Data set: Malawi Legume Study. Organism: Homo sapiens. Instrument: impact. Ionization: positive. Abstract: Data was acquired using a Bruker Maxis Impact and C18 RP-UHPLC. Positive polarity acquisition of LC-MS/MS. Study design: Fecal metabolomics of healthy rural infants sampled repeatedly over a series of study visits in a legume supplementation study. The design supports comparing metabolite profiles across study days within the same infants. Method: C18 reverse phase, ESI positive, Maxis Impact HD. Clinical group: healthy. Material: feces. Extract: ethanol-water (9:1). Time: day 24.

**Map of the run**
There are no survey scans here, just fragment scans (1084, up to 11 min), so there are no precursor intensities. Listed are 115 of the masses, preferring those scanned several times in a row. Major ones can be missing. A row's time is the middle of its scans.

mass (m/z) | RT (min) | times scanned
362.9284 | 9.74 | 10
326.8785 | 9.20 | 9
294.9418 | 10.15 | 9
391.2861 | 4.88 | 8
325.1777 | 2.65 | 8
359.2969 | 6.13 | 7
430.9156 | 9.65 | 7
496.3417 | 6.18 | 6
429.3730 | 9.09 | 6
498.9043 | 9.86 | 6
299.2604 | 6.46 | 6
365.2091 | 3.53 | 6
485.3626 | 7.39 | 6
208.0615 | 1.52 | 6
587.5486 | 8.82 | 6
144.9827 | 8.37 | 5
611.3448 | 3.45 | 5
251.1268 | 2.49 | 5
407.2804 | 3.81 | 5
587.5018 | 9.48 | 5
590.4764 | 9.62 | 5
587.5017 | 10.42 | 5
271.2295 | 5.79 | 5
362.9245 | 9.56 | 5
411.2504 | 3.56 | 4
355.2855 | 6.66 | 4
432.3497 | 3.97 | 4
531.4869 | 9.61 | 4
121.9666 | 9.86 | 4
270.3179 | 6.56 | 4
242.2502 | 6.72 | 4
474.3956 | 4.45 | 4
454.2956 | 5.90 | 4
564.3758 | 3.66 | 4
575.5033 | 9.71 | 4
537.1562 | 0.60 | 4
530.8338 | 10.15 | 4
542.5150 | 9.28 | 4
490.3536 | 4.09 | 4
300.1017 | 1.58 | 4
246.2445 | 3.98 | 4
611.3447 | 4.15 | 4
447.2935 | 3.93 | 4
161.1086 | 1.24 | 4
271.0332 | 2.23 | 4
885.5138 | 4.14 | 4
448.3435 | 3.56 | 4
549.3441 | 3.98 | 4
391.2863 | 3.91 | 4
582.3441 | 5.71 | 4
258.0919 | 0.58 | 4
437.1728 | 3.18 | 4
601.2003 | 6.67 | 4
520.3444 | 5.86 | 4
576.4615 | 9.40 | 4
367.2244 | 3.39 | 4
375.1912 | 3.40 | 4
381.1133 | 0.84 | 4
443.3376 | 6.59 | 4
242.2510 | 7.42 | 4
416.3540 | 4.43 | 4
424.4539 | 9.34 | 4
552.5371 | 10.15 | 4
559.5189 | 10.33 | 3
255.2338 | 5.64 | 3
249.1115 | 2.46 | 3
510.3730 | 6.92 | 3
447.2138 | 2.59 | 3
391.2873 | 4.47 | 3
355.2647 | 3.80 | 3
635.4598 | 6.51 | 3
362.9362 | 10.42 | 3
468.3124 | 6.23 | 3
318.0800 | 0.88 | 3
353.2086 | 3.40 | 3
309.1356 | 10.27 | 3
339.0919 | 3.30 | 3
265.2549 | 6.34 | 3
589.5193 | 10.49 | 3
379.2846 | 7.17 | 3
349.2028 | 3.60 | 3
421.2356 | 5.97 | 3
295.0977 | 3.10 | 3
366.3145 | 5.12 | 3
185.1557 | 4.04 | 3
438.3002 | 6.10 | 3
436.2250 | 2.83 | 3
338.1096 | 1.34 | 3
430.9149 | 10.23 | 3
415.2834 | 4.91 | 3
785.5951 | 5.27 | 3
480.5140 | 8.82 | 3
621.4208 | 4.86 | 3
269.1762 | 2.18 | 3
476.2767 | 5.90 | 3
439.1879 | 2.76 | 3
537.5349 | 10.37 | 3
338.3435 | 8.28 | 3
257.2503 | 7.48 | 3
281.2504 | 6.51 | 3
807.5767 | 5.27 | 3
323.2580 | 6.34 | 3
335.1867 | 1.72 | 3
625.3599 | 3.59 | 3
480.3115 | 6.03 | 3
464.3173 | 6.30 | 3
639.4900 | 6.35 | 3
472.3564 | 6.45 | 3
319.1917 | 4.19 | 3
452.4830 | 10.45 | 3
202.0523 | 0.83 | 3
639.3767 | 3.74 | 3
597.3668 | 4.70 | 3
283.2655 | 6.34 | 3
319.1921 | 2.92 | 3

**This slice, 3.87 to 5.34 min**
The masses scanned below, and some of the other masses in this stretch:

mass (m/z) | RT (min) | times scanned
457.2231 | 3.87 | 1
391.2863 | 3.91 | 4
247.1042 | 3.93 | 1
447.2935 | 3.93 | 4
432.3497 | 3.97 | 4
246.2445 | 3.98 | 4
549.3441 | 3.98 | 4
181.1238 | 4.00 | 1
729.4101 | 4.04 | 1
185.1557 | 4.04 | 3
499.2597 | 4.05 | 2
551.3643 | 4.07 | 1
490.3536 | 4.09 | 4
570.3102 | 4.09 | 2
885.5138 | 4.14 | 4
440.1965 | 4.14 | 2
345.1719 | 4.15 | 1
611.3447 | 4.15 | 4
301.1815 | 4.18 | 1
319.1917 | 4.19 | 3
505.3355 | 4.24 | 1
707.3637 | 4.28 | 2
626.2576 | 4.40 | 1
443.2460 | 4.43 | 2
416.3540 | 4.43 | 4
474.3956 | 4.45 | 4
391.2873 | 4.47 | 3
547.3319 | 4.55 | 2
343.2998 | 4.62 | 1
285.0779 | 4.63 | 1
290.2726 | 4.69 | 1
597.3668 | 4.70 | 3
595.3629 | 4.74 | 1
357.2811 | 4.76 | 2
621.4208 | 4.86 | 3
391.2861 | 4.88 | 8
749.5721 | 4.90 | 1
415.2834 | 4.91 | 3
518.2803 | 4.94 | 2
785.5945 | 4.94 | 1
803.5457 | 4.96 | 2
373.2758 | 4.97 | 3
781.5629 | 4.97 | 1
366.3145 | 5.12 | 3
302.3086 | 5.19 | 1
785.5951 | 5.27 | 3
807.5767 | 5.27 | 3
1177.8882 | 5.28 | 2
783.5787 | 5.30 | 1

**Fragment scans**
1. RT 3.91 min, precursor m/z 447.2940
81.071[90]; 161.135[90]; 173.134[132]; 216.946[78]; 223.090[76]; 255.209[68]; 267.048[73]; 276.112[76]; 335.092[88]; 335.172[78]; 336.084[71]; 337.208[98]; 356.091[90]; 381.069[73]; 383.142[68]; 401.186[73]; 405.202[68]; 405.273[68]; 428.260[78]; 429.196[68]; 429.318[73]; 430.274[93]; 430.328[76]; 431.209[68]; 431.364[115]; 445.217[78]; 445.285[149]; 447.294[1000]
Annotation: Tentative composition C21H44NaO8+. This ion alone may not settle the call.

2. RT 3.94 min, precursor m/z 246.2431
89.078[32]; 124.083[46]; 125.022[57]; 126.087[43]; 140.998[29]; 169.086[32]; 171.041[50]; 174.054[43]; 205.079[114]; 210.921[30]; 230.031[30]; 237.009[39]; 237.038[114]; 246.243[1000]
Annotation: Tentative composition C14H32NO2+.

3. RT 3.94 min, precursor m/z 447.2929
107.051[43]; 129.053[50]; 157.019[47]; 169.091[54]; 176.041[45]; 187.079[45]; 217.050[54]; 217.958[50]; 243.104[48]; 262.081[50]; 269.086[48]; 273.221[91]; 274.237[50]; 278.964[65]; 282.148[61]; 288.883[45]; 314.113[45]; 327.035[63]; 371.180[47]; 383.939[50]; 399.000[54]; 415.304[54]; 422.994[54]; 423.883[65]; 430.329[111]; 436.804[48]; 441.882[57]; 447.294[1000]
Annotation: Tentative composition C21H44NaO8+. This ion alone may not settle the call.

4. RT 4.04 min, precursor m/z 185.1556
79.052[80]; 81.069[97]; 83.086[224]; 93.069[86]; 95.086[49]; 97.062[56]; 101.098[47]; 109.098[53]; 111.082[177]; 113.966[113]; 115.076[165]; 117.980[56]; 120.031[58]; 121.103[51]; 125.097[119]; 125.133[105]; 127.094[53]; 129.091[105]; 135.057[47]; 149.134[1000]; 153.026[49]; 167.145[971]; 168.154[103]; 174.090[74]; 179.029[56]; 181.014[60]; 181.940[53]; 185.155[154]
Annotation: Precursor loses H2O to 167.145, 2 H2O to 149.134. Small ions: 125.133 C9H17+, 125.097 C8H13O+, 115.076 C6H11O2+, 83.086 C6H11+.

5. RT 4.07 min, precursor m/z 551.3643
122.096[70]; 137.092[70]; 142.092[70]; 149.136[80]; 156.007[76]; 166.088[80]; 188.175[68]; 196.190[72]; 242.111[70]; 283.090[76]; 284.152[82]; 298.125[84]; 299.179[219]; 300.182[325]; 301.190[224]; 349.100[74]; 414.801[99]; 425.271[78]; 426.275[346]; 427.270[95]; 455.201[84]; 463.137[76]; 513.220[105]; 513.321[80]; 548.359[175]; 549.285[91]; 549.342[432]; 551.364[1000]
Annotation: Small ions: 122.096 C8H12N+.

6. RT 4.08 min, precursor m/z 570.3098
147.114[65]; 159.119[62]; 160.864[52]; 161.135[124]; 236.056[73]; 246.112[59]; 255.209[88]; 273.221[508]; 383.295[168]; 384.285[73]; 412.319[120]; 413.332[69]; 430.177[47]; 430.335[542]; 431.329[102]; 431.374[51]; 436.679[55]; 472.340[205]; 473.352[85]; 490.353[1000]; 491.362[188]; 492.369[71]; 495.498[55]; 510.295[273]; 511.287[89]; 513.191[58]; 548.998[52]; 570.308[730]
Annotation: C29H48NO8S+; most likely C29H47NO8S as [M+H]+. No structure assigned.
Peak assignments:
- 161.135 = C9H21S+
- 236.056 = C11H10NO5+
- 246.112 = C14H16NO3+
- 273.221 = C19H29O+
- 383.295 = C26H39O2+
- 412.319 = C27H42NO2+
- 472.340 = C29H46NO4+ loss of H2O4S
- 490.353 = C29H48NO5+ loss of SO3
- 570.308 = C29H48NO8S+ (precursor)

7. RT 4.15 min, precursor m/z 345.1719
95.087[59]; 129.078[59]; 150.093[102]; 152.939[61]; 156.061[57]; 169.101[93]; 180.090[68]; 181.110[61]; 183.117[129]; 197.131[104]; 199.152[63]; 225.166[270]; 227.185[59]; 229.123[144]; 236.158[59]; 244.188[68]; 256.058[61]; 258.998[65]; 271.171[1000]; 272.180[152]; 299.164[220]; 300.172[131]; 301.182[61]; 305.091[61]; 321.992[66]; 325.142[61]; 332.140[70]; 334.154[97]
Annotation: Composition C20H25O5+; not identified further. Likely class: Prenol lipids.
Peak assignments:
- 95.087 = C7H11+
- 169.101 = C13H13+
- 183.117 = C14H15+
- 229.123 = C15H17O2+
- 271.171 = C18H23O2+ loss of C2H2O3
- 299.164 = C19H23O3+ loss of CH2O2
- 301.182 = C19H25O3+ loss of CO2

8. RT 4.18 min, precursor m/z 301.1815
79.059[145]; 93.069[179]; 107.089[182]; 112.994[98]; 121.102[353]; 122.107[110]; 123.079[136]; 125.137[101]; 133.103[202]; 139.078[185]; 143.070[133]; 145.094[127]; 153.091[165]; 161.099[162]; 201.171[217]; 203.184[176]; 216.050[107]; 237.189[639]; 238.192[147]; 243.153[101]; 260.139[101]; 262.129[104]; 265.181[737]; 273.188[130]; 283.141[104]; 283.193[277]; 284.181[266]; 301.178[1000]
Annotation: Tentative composition C19H25O3+. This ion alone may not settle the call. Much of the strong signal is not assigned to this ion.

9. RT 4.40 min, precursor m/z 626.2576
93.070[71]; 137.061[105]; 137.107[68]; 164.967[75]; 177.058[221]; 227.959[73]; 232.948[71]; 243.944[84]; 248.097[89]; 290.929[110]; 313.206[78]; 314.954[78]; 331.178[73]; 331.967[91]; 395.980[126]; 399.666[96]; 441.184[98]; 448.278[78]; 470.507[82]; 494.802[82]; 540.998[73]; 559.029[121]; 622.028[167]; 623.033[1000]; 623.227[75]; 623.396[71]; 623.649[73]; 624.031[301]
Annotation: Small ions: 137.107 C8H13N2+, 93.070 C7H9+.

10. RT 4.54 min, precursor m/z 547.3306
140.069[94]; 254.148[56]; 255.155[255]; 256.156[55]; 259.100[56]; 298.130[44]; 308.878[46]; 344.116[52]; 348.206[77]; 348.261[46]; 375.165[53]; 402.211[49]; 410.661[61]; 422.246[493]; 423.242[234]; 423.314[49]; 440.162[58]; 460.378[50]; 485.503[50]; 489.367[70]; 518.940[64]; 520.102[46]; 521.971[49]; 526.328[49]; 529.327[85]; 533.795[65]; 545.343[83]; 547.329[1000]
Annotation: Tentative composition C32H43N4O4+. A better scan would help confirm this.
Peak assignments:
- 254.148 = C12H20N3O3+
- 348.206 = C22H26N3O+
- 423.314 = C26H39N4O+
- 547.329 = C32H43N4O4+ (precursor)

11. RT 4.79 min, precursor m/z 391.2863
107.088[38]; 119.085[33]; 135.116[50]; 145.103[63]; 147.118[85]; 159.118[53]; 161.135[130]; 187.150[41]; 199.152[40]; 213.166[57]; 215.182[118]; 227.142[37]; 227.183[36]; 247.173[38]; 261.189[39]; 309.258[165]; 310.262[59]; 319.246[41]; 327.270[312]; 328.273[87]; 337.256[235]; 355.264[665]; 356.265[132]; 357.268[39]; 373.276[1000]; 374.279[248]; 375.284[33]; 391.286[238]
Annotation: [M+H]+ of C24H38O4; best candidate, uncertain: 12-Ketolithocholic acid, CC(CCC(=O)O)C1CCC2C3CCC4CC(O)CCC4(C)C3CC(=O)C12C. Likely class: Steroids and steroid derivatives.
Peak assignments:
- 147.118 = C11H15+
- 309.258 = C23H33+
- 327.270 = C23H35O+ loss of CH2O2 + H2O
- 337.256 = C24H33O+ loss of 3 H2O
- 355.264 = C24H35O2+ loss of 2 H2O
- 373.276 = C24H37O3+ loss of H2O
- 391.286 = C24H39O4+ (precursor)
Chance of each structure for C24H38O4 [M+H]+:
- 0.59 12-Ketolithocholic acid, CC(CCC(=O)O)C1CCC2C3CCC4CC(O)CCC4(C)C3CC(=O)C12C
- 0.07 CC(CCC(=O)O)C1CCC2C3CCC4CCCCC4(C)C3C(=O)C(O)C12C
- 0.04 3beta-Hydroxy-11-oxo-5beta-cholan-24-oic Acid, CC(CCC(=O)O)C1CCC2C3CCC4CC(O)CCC4(C)C3C(=O)CC12C
- 0.04 3a,7k-chenodeoxy-cholic-acid, CC(CCC(=O)O)C1CCC2C3C(=O)CC4CC(O)CCC4(C)C3CCC12C
- 0.04 7beta-Hydroxy-12-oxo-5beta-cholan-24-oic Acid, CC(CCC(=O)O)C1CCC2C3C(O)CC4CCCCC4(C)C3CC(=O)C12C
- 0.22 not listed

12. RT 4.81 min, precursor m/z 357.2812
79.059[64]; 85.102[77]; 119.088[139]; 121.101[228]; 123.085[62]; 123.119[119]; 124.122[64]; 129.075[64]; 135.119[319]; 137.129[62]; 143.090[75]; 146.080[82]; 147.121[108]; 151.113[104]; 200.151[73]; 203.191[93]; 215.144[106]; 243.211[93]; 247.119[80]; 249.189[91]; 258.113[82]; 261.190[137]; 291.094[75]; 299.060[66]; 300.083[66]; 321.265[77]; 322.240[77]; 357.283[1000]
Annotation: Small ions: 121.101 C9H13+, 85.102 C6H13+.

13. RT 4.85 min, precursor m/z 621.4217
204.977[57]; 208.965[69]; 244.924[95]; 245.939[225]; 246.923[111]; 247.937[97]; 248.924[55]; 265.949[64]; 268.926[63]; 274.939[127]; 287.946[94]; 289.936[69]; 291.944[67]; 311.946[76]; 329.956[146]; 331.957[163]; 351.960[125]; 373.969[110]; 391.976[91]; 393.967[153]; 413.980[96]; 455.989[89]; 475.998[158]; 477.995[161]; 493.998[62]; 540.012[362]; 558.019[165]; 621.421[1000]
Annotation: Composition C30H62NaO11+; not identified further. This ion alone may not settle the call. Much of the strong signal is not assigned to this ion.

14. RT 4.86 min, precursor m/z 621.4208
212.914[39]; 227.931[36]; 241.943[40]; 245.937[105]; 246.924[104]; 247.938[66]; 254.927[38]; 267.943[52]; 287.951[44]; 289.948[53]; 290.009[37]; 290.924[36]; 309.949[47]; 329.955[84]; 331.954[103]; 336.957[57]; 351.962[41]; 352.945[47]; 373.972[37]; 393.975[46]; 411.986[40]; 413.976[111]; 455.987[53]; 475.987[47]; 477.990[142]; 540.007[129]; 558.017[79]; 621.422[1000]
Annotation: Composition C30H62NaO11+; not identified further. This ion alone may not settle the call.

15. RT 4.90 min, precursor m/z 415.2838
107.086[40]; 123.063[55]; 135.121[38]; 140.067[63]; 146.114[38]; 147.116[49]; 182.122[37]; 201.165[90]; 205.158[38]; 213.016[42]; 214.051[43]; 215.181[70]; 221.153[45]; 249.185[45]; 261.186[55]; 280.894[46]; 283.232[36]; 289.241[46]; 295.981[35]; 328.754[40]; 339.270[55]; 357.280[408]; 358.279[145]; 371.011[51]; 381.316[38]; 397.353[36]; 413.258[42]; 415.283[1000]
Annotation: Tentatively Deoxycholic acid, CC(CCC(=O)O)C1CCC2C3CCC4CC(O)CCC4(C)C3CC(O)C12C or a related isomer (C24H40O4, [M+Na]+). Likely class: Steroids and steroid derivatives.
Peak assignments:
- 107.086 = C8H11+
- 147.116 = C11H15+
- 201.165 = C15H21+
- 215.181 = C16H23+
- 221.153 = C14H21O2+
- 261.186 = C17H25O2+
- 339.270 = C24H35O+
- 357.280 = C24H37O2+
- 415.283 = C24H40NaO4+ (precursor)

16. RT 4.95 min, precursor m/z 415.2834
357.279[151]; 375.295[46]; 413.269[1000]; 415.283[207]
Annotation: Composition C24H40NaO4+; not identified further.

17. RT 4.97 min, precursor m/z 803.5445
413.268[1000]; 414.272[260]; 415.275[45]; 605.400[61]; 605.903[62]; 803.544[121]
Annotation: Composition C48H76NaO8+; not identified further. Likely class: Steroids and steroid derivatives.
Peak assignments:
- 605.400 = C33H58NaO8+
- 803.544 = C48H76NaO8+ (precursor)

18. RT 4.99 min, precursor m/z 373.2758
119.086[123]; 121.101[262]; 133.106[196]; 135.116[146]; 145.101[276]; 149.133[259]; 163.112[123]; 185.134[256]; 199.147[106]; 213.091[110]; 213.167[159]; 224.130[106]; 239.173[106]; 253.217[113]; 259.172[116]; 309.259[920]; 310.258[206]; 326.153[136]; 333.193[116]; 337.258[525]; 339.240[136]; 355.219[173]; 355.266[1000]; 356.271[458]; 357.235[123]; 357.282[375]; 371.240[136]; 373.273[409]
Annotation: Tentative composition C24H37O3+.
Peak assignments:
- 119.086 = C9H11+
- 121.101 = C9H13+
- 135.116 = C10H15+
- 145.101 = C11H13+
- 149.133 = C11H17+
- 163.112 = C11H15O+
- 199.147 = C15H19+
- 253.217 = C16H29O2+
- 309.259 = C23H33+ loss of CH2O2 + H2O
- 355.266 = C24H35O2+ loss of H2O
- 373.273 = C24H37O3+ (precursor)

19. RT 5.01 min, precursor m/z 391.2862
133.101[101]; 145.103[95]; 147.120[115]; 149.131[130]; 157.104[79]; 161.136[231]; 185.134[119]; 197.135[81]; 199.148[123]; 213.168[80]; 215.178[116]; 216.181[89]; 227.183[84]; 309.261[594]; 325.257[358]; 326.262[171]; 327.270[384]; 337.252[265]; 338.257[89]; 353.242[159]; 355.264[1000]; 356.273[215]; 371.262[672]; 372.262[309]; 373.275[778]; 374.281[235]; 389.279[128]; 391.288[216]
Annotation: [M+H]+ of C24H38O4; probably 12-Ketolithocholic acid, CC(CCC(=O)O)C1CCC2C3CCC4CC(O)CCC4(C)C3CC(=O)C12C or a near isomer. Likely class: Steroids and steroid derivatives.
Peak assignments:
- 133.101 = C10H13+
- 185.134 = C14H17+
- 199.148 = C15H19+
- 327.270 = C23H35O+ loss of CH2O2 + H2O
- 337.252 = C24H33O+ loss of 3 H2O
- 355.264 = C24H35O2+ loss of 2 H2O
- 373.275 = C24H37O3+ loss of H2O
- 391.288 = C24H39O4+ (precursor)
Chance of each structure for C24H38O4 [M+H]+:
- 0.33 12-Ketolithocholic acid, CC(CCC(=O)O)C1CCC2C3CCC4CC(O)CCC4(C)C3CC(=O)C12C
- 0.03 3beta-Hydroxy-11-oxo-5beta-cholan-24-oic Acid, CC(CCC(=O)O)C1CCC2C3CCC4CC(O)CCC4(C)C3C(=O)CC12C
- 0.64 not listed

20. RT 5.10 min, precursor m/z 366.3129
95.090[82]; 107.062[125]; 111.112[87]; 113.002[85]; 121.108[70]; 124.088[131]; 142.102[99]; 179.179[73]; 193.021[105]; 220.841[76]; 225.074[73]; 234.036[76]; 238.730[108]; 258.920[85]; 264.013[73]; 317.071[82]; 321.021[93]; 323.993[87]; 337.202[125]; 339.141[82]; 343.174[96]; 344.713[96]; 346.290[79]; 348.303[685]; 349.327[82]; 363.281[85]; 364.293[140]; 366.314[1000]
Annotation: Precursor loses H2O to 348.303. Ranked ion formulas (unconfirmed): C21H40N3O2+ 0.29.

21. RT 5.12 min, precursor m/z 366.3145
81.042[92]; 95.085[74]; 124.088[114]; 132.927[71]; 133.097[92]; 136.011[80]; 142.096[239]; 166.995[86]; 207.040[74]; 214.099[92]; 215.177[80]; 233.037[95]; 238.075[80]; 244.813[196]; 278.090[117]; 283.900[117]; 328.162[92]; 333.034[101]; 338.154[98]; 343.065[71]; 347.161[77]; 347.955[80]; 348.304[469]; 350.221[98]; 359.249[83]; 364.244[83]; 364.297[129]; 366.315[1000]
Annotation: Precursor loses H2O to 348.304. Small ions: 95.085 C7H11+.

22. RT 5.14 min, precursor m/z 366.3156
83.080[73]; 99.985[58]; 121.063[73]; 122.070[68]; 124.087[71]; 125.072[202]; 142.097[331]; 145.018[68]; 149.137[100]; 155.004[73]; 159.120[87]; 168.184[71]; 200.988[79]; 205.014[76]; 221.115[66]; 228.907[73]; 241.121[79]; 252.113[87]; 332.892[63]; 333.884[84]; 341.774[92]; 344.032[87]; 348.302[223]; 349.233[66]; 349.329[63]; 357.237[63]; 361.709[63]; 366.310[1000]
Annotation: Small ions: 125.072 C6H9N2O+.

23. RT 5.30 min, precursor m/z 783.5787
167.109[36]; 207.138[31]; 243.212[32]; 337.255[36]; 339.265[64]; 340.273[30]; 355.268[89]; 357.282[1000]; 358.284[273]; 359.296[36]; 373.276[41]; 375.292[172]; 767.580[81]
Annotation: Tentatively CC(CCC(=O)O)C1CCC2C3C(O)CC4CC(OC(=O)CCC(C)C5CCC6C7C(O)CC8CC(O)CCC8(C)C7CC(O)C56C)CCC4(C)C3CCC12C or a related isomer (C48H78O8, [M+H]+).
Peak assignments:
- 357.282 = C24H37O2+
- 373.276 = C24H37O3+
- 375.292 = C24H39O3+
Chance of each structure for C48H78O8 [M+H]+:
- 0.38 CC(CCC(=O)O)C1CCC2C3C(O)CC4CC(OC(=O)CCC(C)C5CCC6C7C(O)CC8CC(O)CCC8(C)C7CC(O)C56C)CCC4(C)C3CCC12C
- 0.10 CC(CCC(=O)OC1CCC2(C)C(C1)CC(O)C1C2CC(O)C2(C)C(C(C)CCC(=O)O)CCC12)C1CCC2C3CCC4CC(O)CCC4(C)C3CC(O)C12C
- 0.07 CC(CCC(=O)OC1CCC2(C)C(C1)CC(O)C1C2CC(O)C2(C)C(C(C)CCC(=O)O)CCC12)C1CCC2C3C(O)CC4CC(O)CCC4(C)C3CCC12C
- 0.45 not listed

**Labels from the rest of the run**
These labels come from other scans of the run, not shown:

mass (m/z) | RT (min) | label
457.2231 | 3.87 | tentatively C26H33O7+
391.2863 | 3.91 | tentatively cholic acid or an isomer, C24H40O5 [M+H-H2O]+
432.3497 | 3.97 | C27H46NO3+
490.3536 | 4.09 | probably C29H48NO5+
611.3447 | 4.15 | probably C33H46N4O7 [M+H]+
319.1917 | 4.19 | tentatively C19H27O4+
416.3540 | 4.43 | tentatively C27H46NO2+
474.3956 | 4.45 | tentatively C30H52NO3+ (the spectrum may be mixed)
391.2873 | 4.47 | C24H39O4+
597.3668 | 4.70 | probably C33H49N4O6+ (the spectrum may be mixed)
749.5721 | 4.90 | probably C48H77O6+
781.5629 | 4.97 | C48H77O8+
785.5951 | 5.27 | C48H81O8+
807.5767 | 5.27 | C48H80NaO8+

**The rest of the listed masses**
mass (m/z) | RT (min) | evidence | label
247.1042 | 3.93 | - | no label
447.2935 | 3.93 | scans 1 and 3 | tentatively C21H44NaO8+
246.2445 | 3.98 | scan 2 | tentatively C14H32NO2+
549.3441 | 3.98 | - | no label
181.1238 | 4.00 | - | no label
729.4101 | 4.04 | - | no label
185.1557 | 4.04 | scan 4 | no label
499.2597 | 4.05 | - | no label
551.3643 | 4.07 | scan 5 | no label
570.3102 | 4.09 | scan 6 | probably C29H47NO8S [M+H]+
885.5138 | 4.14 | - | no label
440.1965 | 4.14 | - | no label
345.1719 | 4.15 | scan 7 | C20H25O5+
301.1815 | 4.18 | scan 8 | tentatively C19H25O3+ (the spectrum may be mixed)
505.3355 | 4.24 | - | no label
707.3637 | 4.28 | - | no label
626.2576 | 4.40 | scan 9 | no label
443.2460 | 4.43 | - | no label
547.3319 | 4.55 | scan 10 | tentatively C32H43N4O4+
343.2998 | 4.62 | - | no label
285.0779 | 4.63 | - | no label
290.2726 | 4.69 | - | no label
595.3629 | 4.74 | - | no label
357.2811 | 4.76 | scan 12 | no label
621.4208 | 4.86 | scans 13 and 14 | probably C30H62NaO11+ (the spectrum may be mixed)
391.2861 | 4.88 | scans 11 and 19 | likely 12-Ketolithocholic acid or an isomer, C24H38O4 [M+H]+
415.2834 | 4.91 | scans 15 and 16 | tentatively Deoxycholic acid or an isomer, C24H40O4 [M+Na]+
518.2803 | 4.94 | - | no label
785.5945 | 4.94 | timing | probably [2M+H]+ of the molecule that gives 415.2834 (tentatively Deoxycholic acid or an isomer)
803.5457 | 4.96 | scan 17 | C48H76NaO8+
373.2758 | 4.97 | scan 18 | tentatively C24H37O3+
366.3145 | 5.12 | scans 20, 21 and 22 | no label
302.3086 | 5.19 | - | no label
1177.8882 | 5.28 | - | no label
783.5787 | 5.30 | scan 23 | tentatively CC(CCC(=O)O)C1CCC2C3C(O)CC4CC(OC(=O)CCC(C)C5CCC6C7C(O)CC8CC(O)CCC8(C)C7CC(O)C56C)CCC4(C)C3CCC12C or an isomer, C48H78O8 [M+H]+

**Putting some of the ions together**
- At 4.91 min, 2 masses probably come from one molecule, tentatively Deoxycholic acid or an isomer (C24H40O4): 415.2834 [M+Na]+ and 785.5945 [2M+H]+.